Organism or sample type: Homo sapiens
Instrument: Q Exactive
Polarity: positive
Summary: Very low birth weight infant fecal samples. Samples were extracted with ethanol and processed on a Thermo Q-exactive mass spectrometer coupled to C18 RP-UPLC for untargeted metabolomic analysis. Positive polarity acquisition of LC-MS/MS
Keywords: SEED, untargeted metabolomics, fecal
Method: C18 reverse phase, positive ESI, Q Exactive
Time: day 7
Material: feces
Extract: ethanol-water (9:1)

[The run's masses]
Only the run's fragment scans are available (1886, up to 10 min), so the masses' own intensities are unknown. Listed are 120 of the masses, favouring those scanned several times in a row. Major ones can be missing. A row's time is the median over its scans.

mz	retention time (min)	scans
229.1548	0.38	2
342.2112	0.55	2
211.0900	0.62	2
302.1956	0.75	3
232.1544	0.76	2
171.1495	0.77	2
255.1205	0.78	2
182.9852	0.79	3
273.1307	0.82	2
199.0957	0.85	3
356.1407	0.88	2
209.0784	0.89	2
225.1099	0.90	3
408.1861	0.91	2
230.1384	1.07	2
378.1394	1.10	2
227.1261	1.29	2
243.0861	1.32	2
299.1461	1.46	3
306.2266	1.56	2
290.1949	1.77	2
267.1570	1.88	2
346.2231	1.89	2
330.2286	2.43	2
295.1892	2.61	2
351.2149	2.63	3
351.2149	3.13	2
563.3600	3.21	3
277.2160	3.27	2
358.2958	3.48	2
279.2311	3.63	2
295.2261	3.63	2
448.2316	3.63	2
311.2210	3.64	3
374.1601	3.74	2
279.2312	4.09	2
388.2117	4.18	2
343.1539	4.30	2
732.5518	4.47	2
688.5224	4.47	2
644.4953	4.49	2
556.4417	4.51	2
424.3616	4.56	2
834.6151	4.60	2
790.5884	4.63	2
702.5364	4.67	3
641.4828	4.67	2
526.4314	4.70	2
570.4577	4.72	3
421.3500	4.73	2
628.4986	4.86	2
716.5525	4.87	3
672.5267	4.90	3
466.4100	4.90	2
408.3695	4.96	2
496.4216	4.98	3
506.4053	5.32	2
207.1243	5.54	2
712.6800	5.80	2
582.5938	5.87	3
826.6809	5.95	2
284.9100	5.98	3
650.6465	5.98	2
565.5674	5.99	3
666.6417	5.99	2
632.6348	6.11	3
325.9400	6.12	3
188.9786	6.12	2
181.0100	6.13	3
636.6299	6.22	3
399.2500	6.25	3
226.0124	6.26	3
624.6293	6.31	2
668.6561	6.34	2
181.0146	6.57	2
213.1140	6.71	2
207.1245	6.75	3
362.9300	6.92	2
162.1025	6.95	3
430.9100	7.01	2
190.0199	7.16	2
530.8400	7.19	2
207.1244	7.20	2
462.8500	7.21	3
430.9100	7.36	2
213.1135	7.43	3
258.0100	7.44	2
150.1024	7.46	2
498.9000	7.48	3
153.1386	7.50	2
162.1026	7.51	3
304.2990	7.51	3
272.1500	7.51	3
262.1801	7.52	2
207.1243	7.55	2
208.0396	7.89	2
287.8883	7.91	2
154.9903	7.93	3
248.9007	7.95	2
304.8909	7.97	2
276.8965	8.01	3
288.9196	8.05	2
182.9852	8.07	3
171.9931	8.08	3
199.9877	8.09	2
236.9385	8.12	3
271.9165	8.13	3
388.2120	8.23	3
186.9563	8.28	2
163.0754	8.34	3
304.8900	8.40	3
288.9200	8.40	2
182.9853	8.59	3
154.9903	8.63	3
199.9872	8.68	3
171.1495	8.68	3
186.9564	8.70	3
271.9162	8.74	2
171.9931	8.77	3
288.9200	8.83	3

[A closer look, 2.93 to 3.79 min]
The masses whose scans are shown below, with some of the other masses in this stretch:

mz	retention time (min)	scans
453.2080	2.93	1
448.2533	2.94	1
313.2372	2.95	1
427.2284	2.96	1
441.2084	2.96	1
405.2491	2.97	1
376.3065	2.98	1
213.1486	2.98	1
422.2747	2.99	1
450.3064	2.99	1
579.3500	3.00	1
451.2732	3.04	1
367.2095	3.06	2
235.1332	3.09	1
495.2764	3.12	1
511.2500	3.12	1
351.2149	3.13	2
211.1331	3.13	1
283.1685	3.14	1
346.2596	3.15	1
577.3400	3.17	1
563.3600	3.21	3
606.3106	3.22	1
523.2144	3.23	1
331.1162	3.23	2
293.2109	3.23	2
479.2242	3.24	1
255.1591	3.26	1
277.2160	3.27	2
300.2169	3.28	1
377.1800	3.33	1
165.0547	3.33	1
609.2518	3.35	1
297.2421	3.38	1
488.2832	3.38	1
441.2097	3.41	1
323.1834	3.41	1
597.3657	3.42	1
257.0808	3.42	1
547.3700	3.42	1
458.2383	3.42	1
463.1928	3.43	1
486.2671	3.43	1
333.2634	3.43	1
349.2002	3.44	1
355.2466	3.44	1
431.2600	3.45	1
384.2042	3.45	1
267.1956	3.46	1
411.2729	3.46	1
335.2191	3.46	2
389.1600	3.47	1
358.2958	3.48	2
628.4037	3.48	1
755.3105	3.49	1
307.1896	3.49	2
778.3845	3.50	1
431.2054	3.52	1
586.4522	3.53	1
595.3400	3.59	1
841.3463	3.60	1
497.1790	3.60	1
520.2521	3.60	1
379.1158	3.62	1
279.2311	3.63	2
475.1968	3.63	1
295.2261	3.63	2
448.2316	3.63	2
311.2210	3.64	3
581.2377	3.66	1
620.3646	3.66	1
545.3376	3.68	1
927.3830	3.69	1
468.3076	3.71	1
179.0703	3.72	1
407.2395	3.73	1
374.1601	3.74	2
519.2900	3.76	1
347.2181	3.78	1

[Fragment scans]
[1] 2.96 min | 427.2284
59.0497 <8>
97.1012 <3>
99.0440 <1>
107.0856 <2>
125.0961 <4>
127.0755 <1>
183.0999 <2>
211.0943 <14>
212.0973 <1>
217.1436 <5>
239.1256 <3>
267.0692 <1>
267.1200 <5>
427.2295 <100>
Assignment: Tentative composition C20H36NaO8+.
Peak assignments:
  59.0497 C3H7O+
  97.1012 C7H13+
  99.0440 C5H7O2+
  107.0856 C8H11+
  125.0961 C8H13O+
  127.0755 C7H11O2+
  183.0999 C8H16NaO3+
  211.0943 C9H16NaO4+
  217.1436 C11H21O4+
  239.1256 C11H20NaO4+
  267.1200 C12H20NaO5+
  427.2295 C20H36NaO8+ (precursor)

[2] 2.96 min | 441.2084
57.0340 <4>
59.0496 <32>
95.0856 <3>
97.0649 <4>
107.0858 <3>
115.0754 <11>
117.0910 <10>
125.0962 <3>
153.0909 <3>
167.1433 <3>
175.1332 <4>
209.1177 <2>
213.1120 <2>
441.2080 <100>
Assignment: C20H34NaO9+; most likely C20H34O9 as [M+Na]+. No structure assigned. This scan alone may not settle the call. Confidence 0.91.
Peak assignments:
  57.0340 C3H5O+
  59.0496 C3H7O+
  95.0856 C7H11+
  97.0649 C6H9O+
  107.0858 C8H11+
  115.0754 C6H11O2+
  117.0910 C6H13O2+
  125.0962 C8H13O+
  153.0909 C9H13O2+
  167.1433 C11H19O+
  175.1332 C9H19O3+
  209.1177 C12H17O3+
  213.1120 C11H17O4+
  441.2080 C20H34NaO9+ (precursor)

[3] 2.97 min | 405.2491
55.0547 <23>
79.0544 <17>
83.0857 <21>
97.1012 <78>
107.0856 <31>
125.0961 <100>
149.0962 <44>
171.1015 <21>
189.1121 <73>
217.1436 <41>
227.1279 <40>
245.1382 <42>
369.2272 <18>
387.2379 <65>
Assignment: Tentative composition C20H37O8+.
Peak assignments:
  55.0547 C4H7+
  79.0544 C6H7+
  83.0857 C6H11+
  97.1012 C7H13+
  107.0856 C8H11+
  125.0961 C8H13O+
  149.0962 C10H13O+
  171.1015 C9H15O3+
  189.1121 C9H17O4+
  217.1436 C11H21O4+
  227.1279 C12H19O4+
  245.1382 C12H21O5+
  369.2272 C20H33O6+ (2 H2O lost)
  387.2379 C20H35O7+ (H2O lost)

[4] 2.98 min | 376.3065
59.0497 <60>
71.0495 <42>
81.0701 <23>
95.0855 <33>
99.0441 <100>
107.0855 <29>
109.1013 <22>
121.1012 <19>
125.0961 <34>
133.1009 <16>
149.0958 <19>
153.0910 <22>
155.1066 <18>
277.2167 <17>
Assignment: C20H42NO5+; most likely C20H38O5 as [M+NH4]+. No structure assigned. Confidence 0.80.
Peak assignments:
  59.0497 C3H7O+
  71.0495 C4H7O+
  81.0701 C6H9+
  95.0855 C7H11+
  99.0441 C5H7O2+
  107.0855 C8H11+
  109.1013 C8H13+
  121.1012 C9H13+
  125.0961 C8H13O+
  133.1009 C10H13+
  149.0958 C10H13O+
  153.0910 C9H13O2+
  155.1066 C9H15O2+
  277.2167 C18H29O2+

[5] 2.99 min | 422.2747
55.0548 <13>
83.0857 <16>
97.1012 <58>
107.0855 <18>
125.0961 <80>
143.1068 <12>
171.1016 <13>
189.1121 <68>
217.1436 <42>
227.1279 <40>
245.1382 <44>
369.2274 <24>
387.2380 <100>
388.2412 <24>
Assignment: Tentative composition C20H40NO8+.
Peak assignments:
  55.0548 C4H7+
  83.0857 C6H11+
  97.1012 C7H13+
  107.0855 C8H11+
  125.0961 C8H13O+
  143.1068 C8H15O2+
  171.1016 C9H15O3+
  189.1121 C9H17O4+
  217.1436 C11H21O4+
  227.1279 C12H19O4+
  245.1382 C12H21O5+
  369.2274 C20H33O6+ (2 H2O + NH3 lost)
  387.2380 C20H35O7+ (H2O + NH3 lost)

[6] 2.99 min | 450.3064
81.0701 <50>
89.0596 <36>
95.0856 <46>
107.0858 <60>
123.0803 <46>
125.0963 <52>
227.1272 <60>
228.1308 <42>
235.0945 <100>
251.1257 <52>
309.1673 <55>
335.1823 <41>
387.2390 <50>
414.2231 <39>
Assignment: Tentative composition C22H44NO8+. Another ion of the same compound would help confirm this. Confidence 0.54.
Peak assignments:
  81.0701 C6H9+
  89.0596 C4H9O2+
  95.0856 C7H11+
  107.0858 C8H11+
  123.0803 C8H11O+
  125.0963 C8H13O+
  227.1272 C12H19O4+
  387.2390 C20H35O7+

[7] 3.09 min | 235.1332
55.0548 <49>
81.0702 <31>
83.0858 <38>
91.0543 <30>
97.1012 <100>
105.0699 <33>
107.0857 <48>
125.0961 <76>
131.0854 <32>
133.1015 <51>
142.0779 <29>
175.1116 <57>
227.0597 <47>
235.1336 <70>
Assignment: Composition C14H19O3+; not identified further. Confidence 1.00.
Peak assignments:
  55.0548 C4H7+
  81.0702 C6H9+
  83.0858 C6H11+
  91.0543 C7H7+
  97.1012 C7H13+
  105.0699 C8H9+
  107.0857 C8H11+
  125.0961 C8H13O+
  131.0854 C10H11+
  133.1015 C10H13+
  142.0779 C11H10+•
  175.1116 C12H15O+ (C2H4O2 lost)
  235.1336 C14H19O3+ (precursor)

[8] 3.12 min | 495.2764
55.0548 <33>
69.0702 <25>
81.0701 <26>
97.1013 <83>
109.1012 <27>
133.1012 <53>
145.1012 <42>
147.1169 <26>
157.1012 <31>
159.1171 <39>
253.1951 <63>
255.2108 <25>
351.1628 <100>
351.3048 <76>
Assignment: C27H43O6S+ fits the precursor's mass; [M+H]+ of C27H42O6S. Structure not assigned.
Peak assignments:
  55.0548 C4H7+
  69.0702 C5H9+
  81.0701 C6H9+
  97.1013 C7H13+
  109.1012 C8H13+
  133.1012 C10H13+
  145.1012 C11H13+
  147.1169 C11H15+
  157.1012 C12H13+
  159.1171 C12H15+
  253.1951 C19H25+
  255.2108 C19H27+
  351.1628 C19H27O4S+
  351.3048 C26H39+

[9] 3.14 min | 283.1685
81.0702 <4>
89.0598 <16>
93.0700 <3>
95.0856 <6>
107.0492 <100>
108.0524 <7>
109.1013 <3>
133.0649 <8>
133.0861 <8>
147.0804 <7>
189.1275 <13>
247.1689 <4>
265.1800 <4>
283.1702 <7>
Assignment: Composition C19H23O2+; not identified further. Confidence 0.99.
Peak assignments:
  81.0702 C6H9+
  95.0856 C7H11+
  107.0492 C7H7O+
  133.0649 C9H9O+
  147.0804 C10H11O+
  189.1275 C13H17O+ (C6H6O lost)
  283.1702 C19H23O2+ (precursor)

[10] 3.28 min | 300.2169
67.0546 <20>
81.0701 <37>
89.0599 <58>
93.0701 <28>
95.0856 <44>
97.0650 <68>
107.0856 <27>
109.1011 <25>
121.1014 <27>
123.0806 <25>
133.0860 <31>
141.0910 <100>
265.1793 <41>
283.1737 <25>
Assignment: C16H30NO4+; most likely C16H26O4 as [M+NH4]+. No structure assigned. Confidence 0.97.
Peak assignments:
  67.0546 C5H7+
  81.0701 C6H9+
  93.0701 C7H9+
  95.0856 C7H11+
  97.0650 C6H9O+
  107.0856 C8H11+
  109.1011 C8H13+
  121.1014 C9H13+
  123.0806 C8H11O+
  141.0910 C8H13O2+
  265.1793 C16H25O3+ (H2O + NH3 lost)

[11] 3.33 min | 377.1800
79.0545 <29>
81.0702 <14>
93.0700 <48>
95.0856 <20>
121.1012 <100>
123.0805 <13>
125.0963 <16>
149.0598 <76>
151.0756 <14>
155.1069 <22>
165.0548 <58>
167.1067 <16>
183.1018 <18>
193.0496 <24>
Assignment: Low-mass fragments fit 121.1012 C9H13+, 95.0856 C7H11+, 93.0700 C7H9+, 81.0702 C6H9+, 79.0545 C6H7+.

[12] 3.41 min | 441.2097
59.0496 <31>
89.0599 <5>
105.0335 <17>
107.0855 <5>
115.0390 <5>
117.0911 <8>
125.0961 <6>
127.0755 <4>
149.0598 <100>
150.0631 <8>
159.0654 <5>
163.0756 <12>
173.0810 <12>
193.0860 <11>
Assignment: Tentative composition C22H33O9+. Confidence 0.64.
Peak assignments:
  59.0496 C3H7O+
  89.0599 C4H9O2+
  105.0335 C7H5O+
  107.0855 C8H11+
  115.0390 C5H7O3+
  117.0911 C6H13O2+
  125.0961 C8H13O+
  127.0755 C7H11O2+
  149.0598 C9H9O2+
  159.0654 C7H11O4+
  163.0756 C10H11O2+
  173.0810 C8H13O4+
  193.0860 C11H13O3+

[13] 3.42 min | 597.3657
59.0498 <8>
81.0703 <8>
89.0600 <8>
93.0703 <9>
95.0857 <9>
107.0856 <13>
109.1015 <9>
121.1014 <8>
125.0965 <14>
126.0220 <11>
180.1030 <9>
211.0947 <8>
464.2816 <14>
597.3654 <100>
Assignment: Low-mass fragments fit 121.1014 C9H13+, 109.1015 C8H13+, 107.0856 C8H11+, 95.0857 C7H11+, 93.0703 C7H9+, 89.0600 C4H9O2+, 81.0703 C6H9+, 59.0498 C3H7O+.

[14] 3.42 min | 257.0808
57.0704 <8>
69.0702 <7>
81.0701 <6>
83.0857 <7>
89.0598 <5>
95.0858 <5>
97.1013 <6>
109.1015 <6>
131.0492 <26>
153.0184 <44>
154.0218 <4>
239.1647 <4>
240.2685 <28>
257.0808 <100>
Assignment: [M+H]+ of C15H12O4; a weak lead is Pinocembrin, O=C1CC(c2ccccc2)Oc2cc(O)cc(O)c21 or something close to it.

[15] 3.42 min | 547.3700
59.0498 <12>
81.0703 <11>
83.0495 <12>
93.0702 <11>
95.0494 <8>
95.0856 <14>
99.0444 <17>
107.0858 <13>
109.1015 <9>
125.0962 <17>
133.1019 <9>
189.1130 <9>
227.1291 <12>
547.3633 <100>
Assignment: Low-mass fragments fit 133.1019 C10H13+, 109.1015 C8H13+, 107.0858 C8H11+, 95.0856 C7H11+, 93.0702 C7H9+, 81.0703 C6H9+, 59.0498 C3H7O+.

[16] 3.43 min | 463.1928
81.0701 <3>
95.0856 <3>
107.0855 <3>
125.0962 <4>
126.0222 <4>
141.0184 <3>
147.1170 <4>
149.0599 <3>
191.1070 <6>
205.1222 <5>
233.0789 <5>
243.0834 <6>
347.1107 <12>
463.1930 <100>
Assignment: Tentative composition C22H32NaO9+. This scan alone may not settle the call. Confidence 0.78.
Peak assignments:
  81.0701 C6H9+
  95.0856 C7H11+
  107.0855 C8H11+
  125.0962 C8H13O+
  141.0184 C6H5O4+
  147.1170 C11H15+
  149.0599 C9H9O2+
  191.1070 C12H15O2+
  205.1222 C13H17O2+
  233.0789 C11H14NaO4+
  243.0834 C9H16NaO6+
  347.1107 C16H20NaO7+
  463.1930 C22H32NaO9+ (precursor)

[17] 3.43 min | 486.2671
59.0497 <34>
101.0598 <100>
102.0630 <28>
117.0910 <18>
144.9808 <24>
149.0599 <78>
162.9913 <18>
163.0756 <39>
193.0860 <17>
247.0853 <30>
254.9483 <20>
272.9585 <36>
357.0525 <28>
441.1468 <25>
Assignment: Low-mass fragments fit 59.0497 C3H7O+.

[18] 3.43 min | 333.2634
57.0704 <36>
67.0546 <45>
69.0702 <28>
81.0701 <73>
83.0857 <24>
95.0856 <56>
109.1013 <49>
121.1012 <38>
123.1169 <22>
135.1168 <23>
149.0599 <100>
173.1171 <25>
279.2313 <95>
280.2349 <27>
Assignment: Composition C18H37O5+; not identified further. Confidence 1.00. Likely class: Fatty Acyls.
Peak assignments:
  57.0704 C4H9+
  67.0546 C5H7+
  69.0702 C5H9+
  81.0701 C6H9+
  83.0857 C6H11+
  95.0856 C7H11+
  109.1013 C8H13+
  121.1012 C9H13+
  123.1169 C9H15+
  135.1168 C10H15+
  173.1171 C9H17O3+
  279.2313 C18H31O2+ (3 H2O lost)

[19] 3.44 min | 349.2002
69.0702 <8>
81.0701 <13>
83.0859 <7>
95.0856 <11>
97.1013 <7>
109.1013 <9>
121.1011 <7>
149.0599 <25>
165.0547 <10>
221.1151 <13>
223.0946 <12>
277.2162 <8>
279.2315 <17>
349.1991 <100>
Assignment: Tentative composition C20H29O5+. This scan alone may not settle the call. Confidence 0.80.
Peak assignments:
  69.0702 C5H9+
  81.0701 C6H9+
  83.0859 C6H11+
  95.0856 C7H11+
  97.1013 C7H13+
  109.1013 C8H13+
  121.1011 C9H13+
  149.0599 C9H9O2+
  165.0547 C9H9O3+
  277.2162 C18H29O2+ (C2O3 lost)
  349.1991 C20H29O5+ (precursor)

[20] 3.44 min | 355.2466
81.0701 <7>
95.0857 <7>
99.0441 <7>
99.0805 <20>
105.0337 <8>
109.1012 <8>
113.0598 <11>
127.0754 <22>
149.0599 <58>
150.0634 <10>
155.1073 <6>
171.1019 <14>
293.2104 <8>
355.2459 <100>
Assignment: Tentative composition C20H35O5+. This scan alone may not settle the call. Confidence 0.76.
Peak assignments:
  81.0701 C6H9+
  95.0857 C7H11+
  99.0441 C5H7O2+
  99.0805 C6H11O+
  105.0337 C7H5O+
  109.1012 C8H13+
  113.0598 C6H9O2+
  127.0754 C7H11O2+
  149.0599 C9H9O2+
  155.1073 C9H15O2+
  171.1019 C9H15O3+
  293.2104 C18H29O3+ (C2H6O2 lost)
  355.2459 C20H35O5+ (precursor)

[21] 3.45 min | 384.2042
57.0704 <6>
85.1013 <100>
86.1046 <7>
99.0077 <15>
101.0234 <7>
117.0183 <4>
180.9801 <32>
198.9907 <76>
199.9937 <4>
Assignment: C16H34NO7S+; most likely C16H30O7S as [M+NH4]+. No structure assigned. Confidence 0.99. Likely class: Fatty Acyls.
Peak assignments:
  57.0704 C4H9+
  85.1013 C6H13+
  99.0077 C4H3O3+
  101.0234 C4H5O3+
  180.9801 C4H5O6S+
  198.9907 C4H7O7S+
Chance of each structure for C16H30O7S [M+NH4]+:
  1,4-di(hexan-2-yloxy)-1,4-dioxobutane-2-sulfonic acid, CCCCC(C)OC(=O)CC(C(=O)OC(C)CCCC)S(=O)(=O)O (6%)
  CC(C)CC(C)OC(=O)CC(C(=O)OC(C)CC(C)C)S(=O)(=O)O (5%)
  1,4-bis(2-ethylbutoxy)-1,4-dioxobutane-2-sulfonic acid, CCC(CC)COC(=O)CC(C(=O)OCC(CC)CC)S(=O)(=O)O (4%)
  1,4-dihexoxy-1,4-dioxobutane-2-sulfonic acid, CCCCCCOC(=O)CC(C(=O)OCCCCCC)S(=O)(=O)O (3%)
  CC(OC(=O)CC(C(=O)OC(C)C(C)(C)C)S(=O)(=O)O)C(C)(C)C (3%)
  other (79%)

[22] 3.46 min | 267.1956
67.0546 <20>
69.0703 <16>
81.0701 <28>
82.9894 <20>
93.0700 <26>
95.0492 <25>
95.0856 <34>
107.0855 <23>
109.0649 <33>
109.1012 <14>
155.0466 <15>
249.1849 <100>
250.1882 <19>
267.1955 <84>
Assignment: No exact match. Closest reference: FA 18:2;O3 ([M+H-2H2O]+ 293.2111), shifted by -26.0157 (-C2H2). That gives C16H27O3+. The scaffold is a hypothesis.
Peak assignments:
  67.0546 C5H7+
  69.0703 C5H9+
  81.0701 C6H9+
  93.0700 C7H9+
  95.0492 C6H7O+
  95.0856 C7H11+
  107.0855 C8H11+
  109.0649 C7H9O+
  109.1012 C8H13+
  249.1849 C16H25O2+ (H2O lost)
  267.1955 C16H27O3+ (precursor)

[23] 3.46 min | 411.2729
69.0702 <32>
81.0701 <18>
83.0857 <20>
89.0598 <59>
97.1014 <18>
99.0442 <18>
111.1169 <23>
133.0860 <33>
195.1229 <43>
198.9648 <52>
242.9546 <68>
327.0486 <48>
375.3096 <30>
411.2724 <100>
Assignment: C21H40NaO6+; most likely C21H40O6 as [M+Na]+. No structure assigned. Another ion of the same compound would help confirm this. Confidence 0.80.
Peak assignments:
  69.0702 C5H9+
  81.0701 C6H9+
  83.0857 C6H11+
  97.1014 C7H13+
  99.0442 C5H7O2+
  111.1169 C8H15+
  195.1229 C8H19O5+
  411.2724 C21H40NaO6+ (precursor)

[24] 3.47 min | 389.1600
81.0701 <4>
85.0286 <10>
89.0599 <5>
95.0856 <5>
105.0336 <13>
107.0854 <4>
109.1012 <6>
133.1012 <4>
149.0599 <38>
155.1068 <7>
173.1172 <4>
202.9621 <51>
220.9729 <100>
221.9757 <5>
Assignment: Appears at about the same time as scan 21, and together they fit one molecule, C16H30O7S, as [M+NH4]+ there and [M+Na]+ here. So this ion is probably C16H30NaO7S+.
Peak assignments:
  81.0701 C6H9+
  85.0286 C4H5O2+
  89.0599 C4H9O2+
  95.0856 C7H11+
  105.0336 C7H5O+
  109.1012 C8H13+
  149.0599 C9H9O2+
  155.1068 C9H15O2+
  202.9621 C4H4NaO6S+
  220.9729 C4H6NaO7S+

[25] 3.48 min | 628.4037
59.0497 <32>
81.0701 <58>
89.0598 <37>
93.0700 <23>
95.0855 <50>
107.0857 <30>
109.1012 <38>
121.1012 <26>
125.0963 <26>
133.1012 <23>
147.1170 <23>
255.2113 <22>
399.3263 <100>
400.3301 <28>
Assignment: C33H58NO10+; most likely C33H54O10 as [M+NH4]+. No structure assigned. Confidence 0.90. Likely class: Steroids and steroid derivatives.
Peak assignments:
  59.0497 C3H7O+
  81.0701 C6H9+
  89.0598 C4H9O2+
  93.0700 C7H9+
  95.0855 C7H11+
  107.0857 C8H11+
  109.1012 C8H13+
  121.1012 C9H13+
  125.0963 C8H13O+
  133.1012 C10H13+
  147.1170 C11H15+
  255.2113 C19H27+
  399.3263 C27H43O2+

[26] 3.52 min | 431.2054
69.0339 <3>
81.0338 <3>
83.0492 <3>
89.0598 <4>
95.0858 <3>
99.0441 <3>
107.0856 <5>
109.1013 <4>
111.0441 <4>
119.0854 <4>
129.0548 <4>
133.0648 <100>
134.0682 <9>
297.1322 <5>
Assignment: Composition C24H31O7+; not identified further. Another ion of the same compound would help confirm this. Confidence 0.91.
Peak assignments:
  107.0856 C8H11+
  111.0441 C6H7O2+
  133.0648 C9H9O+
  297.1322 C15H21O6+

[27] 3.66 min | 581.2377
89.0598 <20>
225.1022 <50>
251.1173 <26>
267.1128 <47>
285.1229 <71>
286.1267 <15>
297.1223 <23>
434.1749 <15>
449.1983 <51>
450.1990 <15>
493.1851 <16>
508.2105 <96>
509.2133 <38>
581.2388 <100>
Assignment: Composition C33H33N4O6+; not identified further. Confidence 0.91. Likely class: Tetrapyrroles and derivatives.
Peak assignments:
  225.1022 C14H13N2O+
  251.1173 C16H15N2O+
  267.1128 C16H15N2O2+
  285.1229 C16H17N2O3+
  297.1223 C17H17N2O3+
  434.1749 C29H24NO3+
  449.1983 C28H25N4O2+
  493.1851 C29H25N4O4+ (C4H8O2 lost)
  508.2105 C32H30NO5+ (CH3N3O lost)
  581.2388 C33H33N4O6+ (precursor)

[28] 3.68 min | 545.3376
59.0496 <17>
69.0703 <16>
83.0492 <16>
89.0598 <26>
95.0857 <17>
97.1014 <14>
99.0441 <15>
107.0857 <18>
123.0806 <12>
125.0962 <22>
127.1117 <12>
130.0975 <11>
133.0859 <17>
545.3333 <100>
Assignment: Low-mass fragments fit 107.0857 C8H11+, 97.1014 C7H13+, 95.0857 C7H11+, 89.0598 C4H9O2+, 69.0703 C5H9+, 59.0496 C3H7O+.

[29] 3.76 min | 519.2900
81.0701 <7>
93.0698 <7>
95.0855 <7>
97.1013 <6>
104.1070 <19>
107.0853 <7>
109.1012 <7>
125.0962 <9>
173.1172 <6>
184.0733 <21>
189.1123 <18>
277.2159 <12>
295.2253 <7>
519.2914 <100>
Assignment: Low-mass fragments fit 109.1012 C8H13+, 107.0853 C8H11+, 104.1070 C5H14NO+, 97.1013 C7H13+, 95.0855 C7H11+, 93.0698 C7H9+, 81.0701 C6H9+.

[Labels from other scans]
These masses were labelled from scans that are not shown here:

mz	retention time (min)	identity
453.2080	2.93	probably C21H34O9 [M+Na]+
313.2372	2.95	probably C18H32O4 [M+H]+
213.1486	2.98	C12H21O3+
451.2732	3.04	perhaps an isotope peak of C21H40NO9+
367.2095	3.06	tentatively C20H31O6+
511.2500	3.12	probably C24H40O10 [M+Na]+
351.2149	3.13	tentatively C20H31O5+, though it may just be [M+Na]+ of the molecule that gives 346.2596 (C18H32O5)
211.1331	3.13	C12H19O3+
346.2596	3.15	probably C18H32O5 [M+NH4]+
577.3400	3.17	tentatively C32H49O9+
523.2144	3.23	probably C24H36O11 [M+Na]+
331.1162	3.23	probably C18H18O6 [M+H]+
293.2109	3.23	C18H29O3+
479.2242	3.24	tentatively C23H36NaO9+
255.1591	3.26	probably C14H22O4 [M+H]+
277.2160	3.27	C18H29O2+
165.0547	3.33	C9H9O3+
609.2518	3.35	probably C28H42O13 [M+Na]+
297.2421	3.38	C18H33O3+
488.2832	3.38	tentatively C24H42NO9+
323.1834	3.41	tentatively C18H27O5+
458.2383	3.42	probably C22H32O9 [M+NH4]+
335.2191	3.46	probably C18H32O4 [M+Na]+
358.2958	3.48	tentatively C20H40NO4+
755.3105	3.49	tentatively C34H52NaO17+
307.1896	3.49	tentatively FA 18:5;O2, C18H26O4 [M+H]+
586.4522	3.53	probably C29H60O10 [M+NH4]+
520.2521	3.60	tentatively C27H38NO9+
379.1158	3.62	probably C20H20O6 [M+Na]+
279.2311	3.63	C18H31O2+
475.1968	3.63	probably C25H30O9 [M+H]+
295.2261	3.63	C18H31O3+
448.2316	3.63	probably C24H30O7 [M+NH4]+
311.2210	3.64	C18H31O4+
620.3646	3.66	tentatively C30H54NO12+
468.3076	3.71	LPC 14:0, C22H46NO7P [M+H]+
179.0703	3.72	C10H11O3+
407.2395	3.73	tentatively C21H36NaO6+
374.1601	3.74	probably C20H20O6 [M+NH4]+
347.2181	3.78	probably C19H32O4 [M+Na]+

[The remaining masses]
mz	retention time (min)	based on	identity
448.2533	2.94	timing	probably [M+NH4]+ of the molecule that gives 453.2080 (C21H34O9)
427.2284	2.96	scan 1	tentatively C20H36NaO8+
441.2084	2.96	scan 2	probably C20H34O9 [M+Na]+
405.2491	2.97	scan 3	tentatively C20H37O8+
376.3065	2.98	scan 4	probably C20H38O5 [M+NH4]+
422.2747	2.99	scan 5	tentatively C20H40NO8+
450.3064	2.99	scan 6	tentatively C22H44NO8+
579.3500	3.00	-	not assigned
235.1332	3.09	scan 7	C14H19O3+
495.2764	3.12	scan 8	probably C27H42O6S [M+H]+
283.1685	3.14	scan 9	C19H23O2+
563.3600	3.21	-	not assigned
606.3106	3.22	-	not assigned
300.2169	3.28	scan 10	probably C16H26O4 [M+NH4]+
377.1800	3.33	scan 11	not assigned
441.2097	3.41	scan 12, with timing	probably [M+H]+ of the molecule that gives 458.2383 (C22H32O9)
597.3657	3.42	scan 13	not assigned
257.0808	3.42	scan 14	tentatively Pinocembrin or an isomer, C15H12O4 [M+H]+
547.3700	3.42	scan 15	not assigned
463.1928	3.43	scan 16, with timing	probably [M+Na]+ of the molecule that gives 458.2383 (C22H32O9)
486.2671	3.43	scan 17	not assigned
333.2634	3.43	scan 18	C18H37O5+
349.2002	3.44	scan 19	tentatively C20H29O5+
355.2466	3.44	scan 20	tentatively C20H35O5+
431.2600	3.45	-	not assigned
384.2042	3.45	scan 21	probably C16H30O7S [M+NH4]+
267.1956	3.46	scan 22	C16H27O3+
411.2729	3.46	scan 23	probably C21H40O6 [M+Na]+
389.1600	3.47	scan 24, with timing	probably [M+Na]+ of the molecule that gives 384.2042 (C16H30O7S)
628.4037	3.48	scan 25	probably C33H54O10 [M+NH4]+
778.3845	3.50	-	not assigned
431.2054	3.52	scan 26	probably C24H31O7+
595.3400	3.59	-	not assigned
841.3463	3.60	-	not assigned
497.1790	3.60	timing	probably [M+Na]+ of the molecule that gives 475.1968 (C25H30O9)
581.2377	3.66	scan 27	C33H33N4O6+
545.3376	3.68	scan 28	not assigned
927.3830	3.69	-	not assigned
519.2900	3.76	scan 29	not assigned

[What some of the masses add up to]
- At 2.93 min, 2 masses probably come from one molecule, C21H34O9: 453.2080 [M+Na]+ and 448.2533 [M+NH4]+.
- At 3.42 min, 3 masses probably come from one molecule, C22H32O9: 458.2383 [M+NH4]+, 441.2097 [M+H]+ and 463.1928 [M+Na]+.
- At 3.45 min, 2 masses probably come from one molecule, C16H30O7S: 384.2042 [M+NH4]+ and 389.1600 [M+Na]+.
- At 3.63 min, 2 masses probably come from one molecule, C25H30O9: 475.1968 [M+H]+ and 497.1790 [M+Na]+.